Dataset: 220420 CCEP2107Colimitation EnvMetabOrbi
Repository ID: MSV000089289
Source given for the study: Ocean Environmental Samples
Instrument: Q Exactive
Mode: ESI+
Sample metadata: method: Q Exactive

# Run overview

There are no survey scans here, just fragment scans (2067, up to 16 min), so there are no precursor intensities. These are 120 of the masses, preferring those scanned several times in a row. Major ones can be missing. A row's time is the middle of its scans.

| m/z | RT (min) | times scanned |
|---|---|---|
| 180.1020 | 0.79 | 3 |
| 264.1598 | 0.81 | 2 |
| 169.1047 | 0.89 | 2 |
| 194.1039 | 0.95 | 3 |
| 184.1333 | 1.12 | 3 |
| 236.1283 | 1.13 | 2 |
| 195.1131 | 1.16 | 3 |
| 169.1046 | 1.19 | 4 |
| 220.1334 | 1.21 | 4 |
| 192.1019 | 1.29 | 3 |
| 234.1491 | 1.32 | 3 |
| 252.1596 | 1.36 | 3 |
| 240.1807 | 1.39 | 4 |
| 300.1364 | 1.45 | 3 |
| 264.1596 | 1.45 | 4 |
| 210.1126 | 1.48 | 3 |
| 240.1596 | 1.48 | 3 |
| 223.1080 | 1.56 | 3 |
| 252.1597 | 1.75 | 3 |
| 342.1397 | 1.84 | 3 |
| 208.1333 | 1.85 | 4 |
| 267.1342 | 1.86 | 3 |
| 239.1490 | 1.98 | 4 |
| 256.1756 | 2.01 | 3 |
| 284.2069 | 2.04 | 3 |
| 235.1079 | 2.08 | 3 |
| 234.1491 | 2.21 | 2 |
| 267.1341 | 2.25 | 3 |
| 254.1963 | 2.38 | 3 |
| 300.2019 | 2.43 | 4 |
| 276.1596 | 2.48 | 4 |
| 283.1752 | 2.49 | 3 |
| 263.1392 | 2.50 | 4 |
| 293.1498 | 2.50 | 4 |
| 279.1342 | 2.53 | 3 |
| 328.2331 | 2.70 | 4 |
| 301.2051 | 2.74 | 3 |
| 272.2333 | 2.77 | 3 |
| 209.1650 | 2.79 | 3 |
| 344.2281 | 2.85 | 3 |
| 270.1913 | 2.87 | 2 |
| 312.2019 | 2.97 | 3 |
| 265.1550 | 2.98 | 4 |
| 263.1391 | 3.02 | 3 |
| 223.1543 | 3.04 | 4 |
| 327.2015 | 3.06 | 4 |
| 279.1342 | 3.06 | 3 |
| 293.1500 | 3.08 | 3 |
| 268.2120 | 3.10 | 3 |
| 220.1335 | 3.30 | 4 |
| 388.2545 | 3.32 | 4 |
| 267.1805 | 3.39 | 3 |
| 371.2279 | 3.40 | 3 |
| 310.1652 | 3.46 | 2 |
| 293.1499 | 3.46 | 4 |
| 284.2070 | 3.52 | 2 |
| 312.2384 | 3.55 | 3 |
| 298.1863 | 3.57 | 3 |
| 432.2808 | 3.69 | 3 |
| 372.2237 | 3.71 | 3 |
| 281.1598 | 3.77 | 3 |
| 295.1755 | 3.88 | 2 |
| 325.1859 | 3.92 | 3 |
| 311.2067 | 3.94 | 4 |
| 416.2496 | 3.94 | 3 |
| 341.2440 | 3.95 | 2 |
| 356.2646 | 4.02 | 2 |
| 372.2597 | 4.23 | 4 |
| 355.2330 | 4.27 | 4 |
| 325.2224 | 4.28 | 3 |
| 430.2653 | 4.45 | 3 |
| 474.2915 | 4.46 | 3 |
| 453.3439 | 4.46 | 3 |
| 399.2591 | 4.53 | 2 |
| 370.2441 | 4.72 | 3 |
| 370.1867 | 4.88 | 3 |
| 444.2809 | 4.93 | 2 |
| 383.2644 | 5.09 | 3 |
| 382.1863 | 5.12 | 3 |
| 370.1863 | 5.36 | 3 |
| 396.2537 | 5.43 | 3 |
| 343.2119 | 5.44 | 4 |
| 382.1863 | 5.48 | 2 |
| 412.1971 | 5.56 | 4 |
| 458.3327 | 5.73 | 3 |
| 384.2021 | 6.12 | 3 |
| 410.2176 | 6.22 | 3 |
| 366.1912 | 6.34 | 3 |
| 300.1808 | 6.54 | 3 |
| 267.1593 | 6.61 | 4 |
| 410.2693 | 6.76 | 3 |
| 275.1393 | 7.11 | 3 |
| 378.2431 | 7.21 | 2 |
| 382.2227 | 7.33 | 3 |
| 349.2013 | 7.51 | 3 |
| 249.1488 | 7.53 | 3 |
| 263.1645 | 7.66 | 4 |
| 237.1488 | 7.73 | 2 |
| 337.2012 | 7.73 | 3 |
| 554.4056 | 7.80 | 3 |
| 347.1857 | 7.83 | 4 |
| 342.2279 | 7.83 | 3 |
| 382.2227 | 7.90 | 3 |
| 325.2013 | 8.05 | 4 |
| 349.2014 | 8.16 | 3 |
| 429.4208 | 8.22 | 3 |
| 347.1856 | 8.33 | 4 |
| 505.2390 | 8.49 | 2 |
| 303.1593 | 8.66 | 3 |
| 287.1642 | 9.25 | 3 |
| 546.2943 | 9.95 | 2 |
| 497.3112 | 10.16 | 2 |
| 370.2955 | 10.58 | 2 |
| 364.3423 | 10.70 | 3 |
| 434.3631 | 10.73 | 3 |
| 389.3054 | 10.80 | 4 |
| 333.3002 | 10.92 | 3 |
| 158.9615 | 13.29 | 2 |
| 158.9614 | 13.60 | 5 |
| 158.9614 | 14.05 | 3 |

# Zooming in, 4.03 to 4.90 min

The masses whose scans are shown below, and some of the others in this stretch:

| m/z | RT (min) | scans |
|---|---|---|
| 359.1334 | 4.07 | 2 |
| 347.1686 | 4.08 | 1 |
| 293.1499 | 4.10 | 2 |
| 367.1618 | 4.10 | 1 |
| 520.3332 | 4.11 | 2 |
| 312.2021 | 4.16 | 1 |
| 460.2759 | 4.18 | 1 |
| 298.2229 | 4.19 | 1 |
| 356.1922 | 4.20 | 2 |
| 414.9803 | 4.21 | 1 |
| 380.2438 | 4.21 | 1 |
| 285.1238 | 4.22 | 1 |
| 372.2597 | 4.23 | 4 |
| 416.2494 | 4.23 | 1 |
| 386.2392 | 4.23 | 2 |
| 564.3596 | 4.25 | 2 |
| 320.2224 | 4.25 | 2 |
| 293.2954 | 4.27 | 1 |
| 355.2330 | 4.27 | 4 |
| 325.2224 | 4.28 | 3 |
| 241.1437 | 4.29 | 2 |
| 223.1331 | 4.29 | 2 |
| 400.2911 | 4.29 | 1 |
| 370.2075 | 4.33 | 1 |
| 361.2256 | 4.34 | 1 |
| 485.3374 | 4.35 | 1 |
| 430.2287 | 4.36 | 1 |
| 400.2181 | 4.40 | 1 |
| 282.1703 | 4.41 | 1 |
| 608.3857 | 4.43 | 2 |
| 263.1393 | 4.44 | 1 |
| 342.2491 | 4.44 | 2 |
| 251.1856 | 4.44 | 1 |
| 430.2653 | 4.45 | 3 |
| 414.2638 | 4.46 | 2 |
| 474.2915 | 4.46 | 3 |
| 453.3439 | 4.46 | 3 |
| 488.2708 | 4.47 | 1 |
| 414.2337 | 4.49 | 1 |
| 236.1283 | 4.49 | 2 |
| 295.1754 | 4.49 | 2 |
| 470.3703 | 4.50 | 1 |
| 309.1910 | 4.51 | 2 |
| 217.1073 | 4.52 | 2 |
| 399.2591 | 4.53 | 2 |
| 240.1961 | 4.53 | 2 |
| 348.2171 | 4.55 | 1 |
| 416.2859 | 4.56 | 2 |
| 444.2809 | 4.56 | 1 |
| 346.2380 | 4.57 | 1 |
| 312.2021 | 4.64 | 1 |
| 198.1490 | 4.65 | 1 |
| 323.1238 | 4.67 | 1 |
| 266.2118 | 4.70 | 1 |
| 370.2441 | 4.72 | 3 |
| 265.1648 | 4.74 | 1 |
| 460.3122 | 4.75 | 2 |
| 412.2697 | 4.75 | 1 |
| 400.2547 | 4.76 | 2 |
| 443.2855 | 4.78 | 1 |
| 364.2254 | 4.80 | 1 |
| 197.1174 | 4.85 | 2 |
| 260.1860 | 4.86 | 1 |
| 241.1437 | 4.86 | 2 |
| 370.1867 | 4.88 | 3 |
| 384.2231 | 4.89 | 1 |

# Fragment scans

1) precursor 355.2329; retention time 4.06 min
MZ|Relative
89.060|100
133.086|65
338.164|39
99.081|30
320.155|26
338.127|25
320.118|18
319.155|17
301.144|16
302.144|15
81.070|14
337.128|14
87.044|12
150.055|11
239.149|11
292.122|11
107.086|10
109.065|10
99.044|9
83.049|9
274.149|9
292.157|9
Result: Likely formula C16H34O8 ([M+H]+, ion C16H35O8+). Class: Organooxygen compounds. This scan alone may not settle the call.
Possible structures for C16H34O8 [M+H]+ (probability): CCC(CO)(COCCOCCO)COCCOCCOCCO (in silico): 0.13 | not listed: 0.87

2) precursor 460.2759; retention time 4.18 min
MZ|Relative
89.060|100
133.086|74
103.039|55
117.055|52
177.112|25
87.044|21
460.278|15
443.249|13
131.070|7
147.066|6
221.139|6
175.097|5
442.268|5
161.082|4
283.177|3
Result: Precursor loses NH3 to 443.249. [M+NH4]+ of C19H38O11, probably COC(=O)COCCOCCOCCOCCOCCOCCOCCOCCO. Class: Carboxylic acids and derivatives.
Possible structures for C19H38O11 [M+NH4]+ (probability): COC(=O)COCCOCCOCCOCCOCCOCCOCCOCCO: 0.70 | O=C(O)CCOCCOCCOCCOCCOCCOCCOCCOCCO: 0.05 | not listed: 0.25

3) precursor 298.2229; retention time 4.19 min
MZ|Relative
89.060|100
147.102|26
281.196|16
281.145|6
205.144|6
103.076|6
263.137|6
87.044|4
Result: Fragments: 281.196 C13H29O6+, 205.144 C10H21O4+, 147.102 C7H15O3+, 89.060 C4H9O2+. Likely formula C13H28O6 ([M+NH4]+, ion C13H32NO6+). Class: Organooxygen compounds.
Possible structures for C13H28O6 [M+NH4]+ (probability): OCCCOCCCOCCCOCCOCCO (in silico): 0.09 | OCCCOCC(COCCCO)COCCCO: 0.03 | COCCOCCCOCCOCCOCCOC (in silico): 0.03 | OCCCOCCCOCCOCCOCCCO (in silico): 0.03 | not listed: 0.82

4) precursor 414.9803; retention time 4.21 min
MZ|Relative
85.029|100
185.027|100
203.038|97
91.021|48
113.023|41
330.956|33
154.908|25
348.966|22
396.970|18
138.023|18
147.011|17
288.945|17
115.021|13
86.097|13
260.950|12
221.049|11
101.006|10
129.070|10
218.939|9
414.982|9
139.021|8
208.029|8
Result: Precursor loses H2O to 396.970. Low-mass fragments fit 129.070 C10H9+, 113.023 C5H5O3+, 86.097 C5H12N+, 85.029 C4H5O2+.

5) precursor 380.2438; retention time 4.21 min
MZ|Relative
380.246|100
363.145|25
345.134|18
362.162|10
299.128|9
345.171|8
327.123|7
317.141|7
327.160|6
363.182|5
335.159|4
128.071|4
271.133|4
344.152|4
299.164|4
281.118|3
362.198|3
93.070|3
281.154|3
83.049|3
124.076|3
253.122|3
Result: Low-mass fragments fit 128.071 C6H10NO2+, 124.076 C7H10NO+, 93.070 C7H9+, 83.049 C5H7O+.

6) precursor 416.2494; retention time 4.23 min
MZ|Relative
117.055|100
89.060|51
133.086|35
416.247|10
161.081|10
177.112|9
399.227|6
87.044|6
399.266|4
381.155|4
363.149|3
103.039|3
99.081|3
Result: [M+NH4]+ of C17H34O10; a weak lead is COC(=O)COCCOCCOCCOCCOCCOCCOCCO or something close to it. Class: Carboxylic acids and derivatives.
Possible structures for C17H34O10 [M+NH4]+ (probability): COC(=O)COCCOCCOCCOCCOCCOCCOCCO: 0.38 | not listed: 0.62

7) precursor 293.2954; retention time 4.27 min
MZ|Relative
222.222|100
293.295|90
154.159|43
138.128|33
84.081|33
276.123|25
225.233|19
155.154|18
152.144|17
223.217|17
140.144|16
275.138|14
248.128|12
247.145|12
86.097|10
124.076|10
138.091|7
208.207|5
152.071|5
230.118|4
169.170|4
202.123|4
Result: Precursor loses C5H8 to 225.233. Tentative composition C19H37N2+.

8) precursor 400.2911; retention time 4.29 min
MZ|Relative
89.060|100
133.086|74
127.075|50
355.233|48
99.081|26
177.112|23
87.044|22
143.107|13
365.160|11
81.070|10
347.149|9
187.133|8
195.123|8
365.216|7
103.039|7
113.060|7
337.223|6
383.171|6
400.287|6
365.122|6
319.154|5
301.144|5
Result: Precursor loses C2H7N to 355.233. Tentative composition C18H42NO8+. The call may need more than this one scan.

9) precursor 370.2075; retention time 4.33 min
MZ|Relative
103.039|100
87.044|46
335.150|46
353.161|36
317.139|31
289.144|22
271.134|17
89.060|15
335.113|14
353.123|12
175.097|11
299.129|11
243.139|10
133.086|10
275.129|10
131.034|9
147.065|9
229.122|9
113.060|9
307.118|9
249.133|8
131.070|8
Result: Assigned ions: 175.097 C8H15O4+, 133.086 C6H13O3+, 131.034 C5H7O4+, 103.039 C4H7O3+, 89.060 C4H9O2+, 87.044 C4H7O2+. Likely formula C15H28O9 ([M+NH4]+, ion C15H32NO9+).

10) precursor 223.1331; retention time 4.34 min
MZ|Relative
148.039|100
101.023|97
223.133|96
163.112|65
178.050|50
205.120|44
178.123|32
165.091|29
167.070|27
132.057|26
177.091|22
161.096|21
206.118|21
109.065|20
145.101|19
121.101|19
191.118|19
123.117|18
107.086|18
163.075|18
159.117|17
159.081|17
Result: Precursor loses C2H6O to 177.091, C4H8 to 167.070, C2H4O2 to 163.112, CH2O2 + H2O to 159.117. The ion is C13H19O3+.

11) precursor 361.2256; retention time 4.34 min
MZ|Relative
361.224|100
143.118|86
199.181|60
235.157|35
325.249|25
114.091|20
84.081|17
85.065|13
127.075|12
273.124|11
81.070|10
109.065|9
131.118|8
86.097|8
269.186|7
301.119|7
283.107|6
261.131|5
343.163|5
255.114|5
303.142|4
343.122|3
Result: Precursor loses HCl to 325.249. Low-mass fragments fit 143.118 C7H15N2O+, 127.075 C7H11O2+, 114.091 C6H12NO+, 85.065 C5H9O+, 84.081 C5H10N+.

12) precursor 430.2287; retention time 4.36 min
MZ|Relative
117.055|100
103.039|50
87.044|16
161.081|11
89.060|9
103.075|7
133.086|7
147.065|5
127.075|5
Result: [M+NH4]+ of C17H32O11, probably COC(=O)COCCOCCOCCOCCOCCOCCOCC(=O)O. Class: Carboxylic acids and derivatives.
Possible structures for C17H32O11 [M+NH4]+ (probability): COC(=O)COCCOCCOCCOCCOCCOCCOCC(=O)O: 0.74 | not listed: 0.26

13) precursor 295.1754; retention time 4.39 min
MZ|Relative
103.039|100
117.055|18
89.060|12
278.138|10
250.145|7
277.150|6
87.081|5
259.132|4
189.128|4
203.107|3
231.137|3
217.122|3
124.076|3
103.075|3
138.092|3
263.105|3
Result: Likely formula C13H26O7 ([M+H]+, ion C13H27O7+).

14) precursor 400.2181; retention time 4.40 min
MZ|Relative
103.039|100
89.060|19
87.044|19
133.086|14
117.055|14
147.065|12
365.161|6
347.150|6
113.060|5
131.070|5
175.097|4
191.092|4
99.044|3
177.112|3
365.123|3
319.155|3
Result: Tentative composition C16H34NO10+.

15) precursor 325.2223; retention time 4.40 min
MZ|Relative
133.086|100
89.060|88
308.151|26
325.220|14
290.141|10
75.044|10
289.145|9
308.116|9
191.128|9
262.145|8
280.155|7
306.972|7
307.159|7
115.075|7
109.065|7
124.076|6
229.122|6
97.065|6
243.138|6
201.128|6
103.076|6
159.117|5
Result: Likely formula C15H32O7 ([M+H]+, ion C15H33O7+). This scan alone may not settle the call.

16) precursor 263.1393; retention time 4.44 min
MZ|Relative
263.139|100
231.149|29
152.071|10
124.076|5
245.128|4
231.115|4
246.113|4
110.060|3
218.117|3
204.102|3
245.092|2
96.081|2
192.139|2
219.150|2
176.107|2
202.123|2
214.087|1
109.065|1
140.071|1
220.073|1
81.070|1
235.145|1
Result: Precursor loses NH3 to 246.113, H2O to 245.128. Assigned ions: 152.071 C8H10NO2+, 124.076 C7H10NO+. The ion is C14H19N2O3+.

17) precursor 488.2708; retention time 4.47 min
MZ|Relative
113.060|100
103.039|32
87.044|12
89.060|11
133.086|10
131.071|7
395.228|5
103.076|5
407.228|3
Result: Low-mass fragments fit 133.086 C6H13O3+, 113.060 C6H9O2+, 103.039 C4H7O3+, 89.060 C4H9O2+, 87.044 C4H7O2+. Tentative formulas, best first: C20H42NO12+, score 0.88. Top candidate: [M+NH4]+ of C20H38O12.

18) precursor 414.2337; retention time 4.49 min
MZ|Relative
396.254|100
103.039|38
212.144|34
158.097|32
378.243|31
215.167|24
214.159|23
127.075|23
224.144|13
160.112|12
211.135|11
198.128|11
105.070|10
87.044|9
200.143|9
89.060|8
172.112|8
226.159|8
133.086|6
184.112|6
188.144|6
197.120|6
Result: The ion is C17H36NO10+. Class: Carboxylic acids and derivatives. This scan alone may not settle the call.

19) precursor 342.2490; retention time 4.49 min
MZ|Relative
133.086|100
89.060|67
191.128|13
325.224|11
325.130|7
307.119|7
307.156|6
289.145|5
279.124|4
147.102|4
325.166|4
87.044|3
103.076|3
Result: Likely formula C15H32O7 ([M+NH4]+, ion C15H36NO7+). Class: Organooxygen compounds. This scan alone may not settle the call.

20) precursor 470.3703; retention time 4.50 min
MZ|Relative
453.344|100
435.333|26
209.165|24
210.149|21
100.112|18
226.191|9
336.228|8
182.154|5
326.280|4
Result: Precursor loses NH3 to 453.344, H2O + NH3 to 435.333. Assigned product ions: 453.344 C24H45N4O4+, 435.333 C24H43N4O3+, 209.165 C12H21N2O+. [M+NH4]+ of C24H44N4O4; best candidate, uncertain: O=C1CCCCC(=O)NCCCCCCNC(=O)CCCCC(=O)NCCCCCCN1. Class: Lactams.
Possible structures for C24H44N4O4 [M+NH4]+ (probability): O=C1CCCCC(=O)NCCCCCCNC(=O)CCCCC(=O)NCCCCCCN1: 0.68 | not listed: 0.32

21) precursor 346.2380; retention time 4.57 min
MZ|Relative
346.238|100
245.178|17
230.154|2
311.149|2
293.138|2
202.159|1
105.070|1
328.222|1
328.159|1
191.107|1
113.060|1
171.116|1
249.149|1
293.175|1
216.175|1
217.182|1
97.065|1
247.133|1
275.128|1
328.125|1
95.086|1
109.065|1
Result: Tentative composition C21H32NO3+.

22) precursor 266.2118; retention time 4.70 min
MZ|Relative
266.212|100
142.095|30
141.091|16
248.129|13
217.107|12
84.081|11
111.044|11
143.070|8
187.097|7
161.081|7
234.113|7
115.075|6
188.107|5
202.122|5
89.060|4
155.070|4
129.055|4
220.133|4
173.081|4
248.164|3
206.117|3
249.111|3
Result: Tentative composition C16H28NO2+.

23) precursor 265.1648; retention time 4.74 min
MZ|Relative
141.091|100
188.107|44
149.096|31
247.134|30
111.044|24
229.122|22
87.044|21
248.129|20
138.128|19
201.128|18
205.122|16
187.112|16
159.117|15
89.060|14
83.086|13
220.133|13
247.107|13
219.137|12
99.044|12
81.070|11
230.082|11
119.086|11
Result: Fragment formulas: 149.096 C10H13O+, 141.091 C8H13O2+, 111.044 C6H7O2+. Tentative composition C12H25O6+.

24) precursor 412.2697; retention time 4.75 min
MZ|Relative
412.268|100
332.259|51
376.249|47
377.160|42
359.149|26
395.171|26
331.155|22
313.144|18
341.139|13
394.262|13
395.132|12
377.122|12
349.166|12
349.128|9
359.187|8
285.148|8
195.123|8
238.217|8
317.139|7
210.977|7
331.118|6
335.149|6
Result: Precursor loses 2 H2O to 376.249. Tentative composition C22H38NO6+.

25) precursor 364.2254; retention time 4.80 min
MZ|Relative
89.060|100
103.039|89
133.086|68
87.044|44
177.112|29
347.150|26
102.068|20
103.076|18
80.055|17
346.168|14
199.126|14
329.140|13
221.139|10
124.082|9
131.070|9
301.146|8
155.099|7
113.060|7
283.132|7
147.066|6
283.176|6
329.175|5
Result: Low-mass fragments fit 133.086 C6H13O3+, 103.076 C5H11O2+, 103.039 C4H7O3+, 89.060 C4H9O2+, 87.044 C4H7O2+.

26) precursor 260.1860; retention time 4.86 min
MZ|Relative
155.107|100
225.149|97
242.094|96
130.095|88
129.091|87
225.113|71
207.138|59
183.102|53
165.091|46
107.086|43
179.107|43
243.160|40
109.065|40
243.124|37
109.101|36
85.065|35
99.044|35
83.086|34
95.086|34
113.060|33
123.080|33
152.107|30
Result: Precursor loses NH3 to 243.160, H2O + NH3 to 225.149. Tentative composition C13H26NO4+.

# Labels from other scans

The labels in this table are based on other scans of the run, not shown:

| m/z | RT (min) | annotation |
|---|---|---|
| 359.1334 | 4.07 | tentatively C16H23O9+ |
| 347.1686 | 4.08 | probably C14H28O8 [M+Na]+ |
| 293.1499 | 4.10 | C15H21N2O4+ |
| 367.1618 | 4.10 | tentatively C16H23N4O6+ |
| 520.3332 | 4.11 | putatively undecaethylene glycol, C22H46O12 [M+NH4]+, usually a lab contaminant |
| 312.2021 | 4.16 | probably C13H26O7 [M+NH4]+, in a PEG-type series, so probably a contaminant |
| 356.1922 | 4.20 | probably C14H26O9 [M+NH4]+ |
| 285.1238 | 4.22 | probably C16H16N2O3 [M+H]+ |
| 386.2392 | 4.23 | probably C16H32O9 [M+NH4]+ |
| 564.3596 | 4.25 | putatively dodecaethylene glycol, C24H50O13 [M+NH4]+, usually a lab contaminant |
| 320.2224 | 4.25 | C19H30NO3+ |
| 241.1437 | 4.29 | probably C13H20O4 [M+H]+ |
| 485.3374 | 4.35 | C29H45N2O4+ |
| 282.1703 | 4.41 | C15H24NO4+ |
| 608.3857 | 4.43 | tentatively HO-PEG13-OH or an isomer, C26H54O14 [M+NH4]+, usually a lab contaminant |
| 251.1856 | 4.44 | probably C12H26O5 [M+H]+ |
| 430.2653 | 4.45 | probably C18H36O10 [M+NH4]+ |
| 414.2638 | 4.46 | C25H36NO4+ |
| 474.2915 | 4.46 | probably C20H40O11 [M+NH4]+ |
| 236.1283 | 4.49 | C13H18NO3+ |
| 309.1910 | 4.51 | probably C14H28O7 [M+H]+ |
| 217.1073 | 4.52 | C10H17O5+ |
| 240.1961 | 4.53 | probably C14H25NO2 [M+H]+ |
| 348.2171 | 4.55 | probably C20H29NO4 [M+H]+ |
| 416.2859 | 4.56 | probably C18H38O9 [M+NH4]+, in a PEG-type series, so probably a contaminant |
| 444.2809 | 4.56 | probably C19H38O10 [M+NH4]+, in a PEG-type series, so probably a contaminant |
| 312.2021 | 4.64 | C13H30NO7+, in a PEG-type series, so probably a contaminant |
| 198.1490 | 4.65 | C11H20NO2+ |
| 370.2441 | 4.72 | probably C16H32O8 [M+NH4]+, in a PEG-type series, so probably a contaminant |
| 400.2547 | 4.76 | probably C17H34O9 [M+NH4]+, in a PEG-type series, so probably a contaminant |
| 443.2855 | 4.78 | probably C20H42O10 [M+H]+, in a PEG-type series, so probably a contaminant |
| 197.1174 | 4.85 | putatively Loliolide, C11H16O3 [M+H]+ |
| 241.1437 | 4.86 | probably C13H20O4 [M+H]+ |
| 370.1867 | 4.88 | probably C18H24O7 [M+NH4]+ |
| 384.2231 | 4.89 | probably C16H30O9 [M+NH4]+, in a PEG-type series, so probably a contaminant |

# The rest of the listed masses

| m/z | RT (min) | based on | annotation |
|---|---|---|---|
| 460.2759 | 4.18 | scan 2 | likely COC(=O)COCCOCCOCCOCCOCCOCCOCCOCCO, C19H38O11 [M+NH4]+, usually a lab contaminant |
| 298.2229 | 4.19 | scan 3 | probably C13H28O6 [M+NH4]+ |
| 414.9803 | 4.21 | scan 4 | unassigned |
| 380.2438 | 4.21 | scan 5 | unassigned |
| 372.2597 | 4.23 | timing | probably [M+NH4]+ of the molecule that gives 355.2330 (C16H34O8), in a PEG-type series, so probably a contaminant |
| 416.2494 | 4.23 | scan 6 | tentatively COC(=O)COCCOCCOCCOCCOCCOCCOCCO or an isomer, C17H34O10 [M+NH4]+, usually a lab contaminant |
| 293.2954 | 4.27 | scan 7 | tentatively C19H37N2+ |
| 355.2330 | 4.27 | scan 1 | probably C16H34O8 [M+H]+, in a PEG-type series, so probably a contaminant |
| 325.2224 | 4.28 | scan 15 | probably C15H32O7 [M+H]+ |
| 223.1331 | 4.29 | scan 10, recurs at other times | C13H19O3+ (perhaps background, or a peak's tail) |
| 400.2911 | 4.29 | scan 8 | tentatively C18H42NO8+ |
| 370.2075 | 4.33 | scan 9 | probably C15H28O9 [M+NH4]+ |
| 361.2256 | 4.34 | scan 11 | unassigned |
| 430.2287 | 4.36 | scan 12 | likely COC(=O)COCCOCCOCCOCCOCCOCCOCC(=O)O, C17H32O11 [M+NH4]+, usually a lab contaminant |
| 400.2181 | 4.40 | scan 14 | tentatively C16H34NO10+ |
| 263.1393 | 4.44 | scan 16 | probably C14H19N2O3+ |
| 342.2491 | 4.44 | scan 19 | probably C15H32O7 [M+NH4]+ |
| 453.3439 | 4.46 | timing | probably [M+H]+ of the molecule that gives 470.3703 (tentatively O=C1CCCCC(=O)NCCCCCCNC(=O)CCCCC(=O)NCCCCCCN1), usually a lab contaminant |
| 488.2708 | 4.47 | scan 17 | unassigned |
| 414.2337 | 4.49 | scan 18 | probably C17H36NO10+ |
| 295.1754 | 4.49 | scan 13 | probably C13H26O7 [M+H]+ |
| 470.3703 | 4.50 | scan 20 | tentatively O=C1CCCCC(=O)NCCCCCCNC(=O)CCCCC(=O)NCCCCCCN1, C24H44N4O4 [M+NH4]+, usually a lab contaminant |
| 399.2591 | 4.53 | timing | probably [M+H]+ of the molecule that gives 416.2859 (C18H38O9), in a PEG-type series, so probably a contaminant |
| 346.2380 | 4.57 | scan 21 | tentatively C21H32NO3+ |
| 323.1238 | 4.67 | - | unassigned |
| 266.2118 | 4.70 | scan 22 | tentatively C16H28NO2+ |
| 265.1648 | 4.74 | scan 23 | tentatively C12H25O6+ |
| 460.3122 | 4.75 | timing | probably [M+NH4]+ of the molecule that gives 443.2855 (C20H42O10), in a PEG-type series, so probably a contaminant |
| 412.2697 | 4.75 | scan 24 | tentatively C22H38NO6+ |
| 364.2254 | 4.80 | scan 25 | unassigned |
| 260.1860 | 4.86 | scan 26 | tentatively C13H26NO4+ |

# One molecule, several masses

- At 4.27 min, 2 masses probably come from one molecule, C16H34O8, in a PEG-type series, so probably a contaminant: 355.2330 [M+H]+ and 372.2597 [M+NH4]+.
- At 4.50 min, 2 masses probably come from one molecule, tentatively O=C1CCCCC(=O)NCCCCCCNC(=O)CCCCC(=O)NCCCCCCN1 (C24H44N4O4), usually a lab contaminant: 470.3703 [M+NH4]+ and 453.3439 [M+H]+.
- At 4.56 min, 2 masses probably come from one molecule, C18H38O9, in a PEG-type series, so probably a contaminant: 416.2859 [M+NH4]+ and 399.2591 [M+H]+.
- At 4.78 min, 2 masses probably come from one molecule, C20H42O10, in a PEG-type series, so probably a contaminant: 443.2855 [M+H]+ and 460.3122 [M+NH4]+.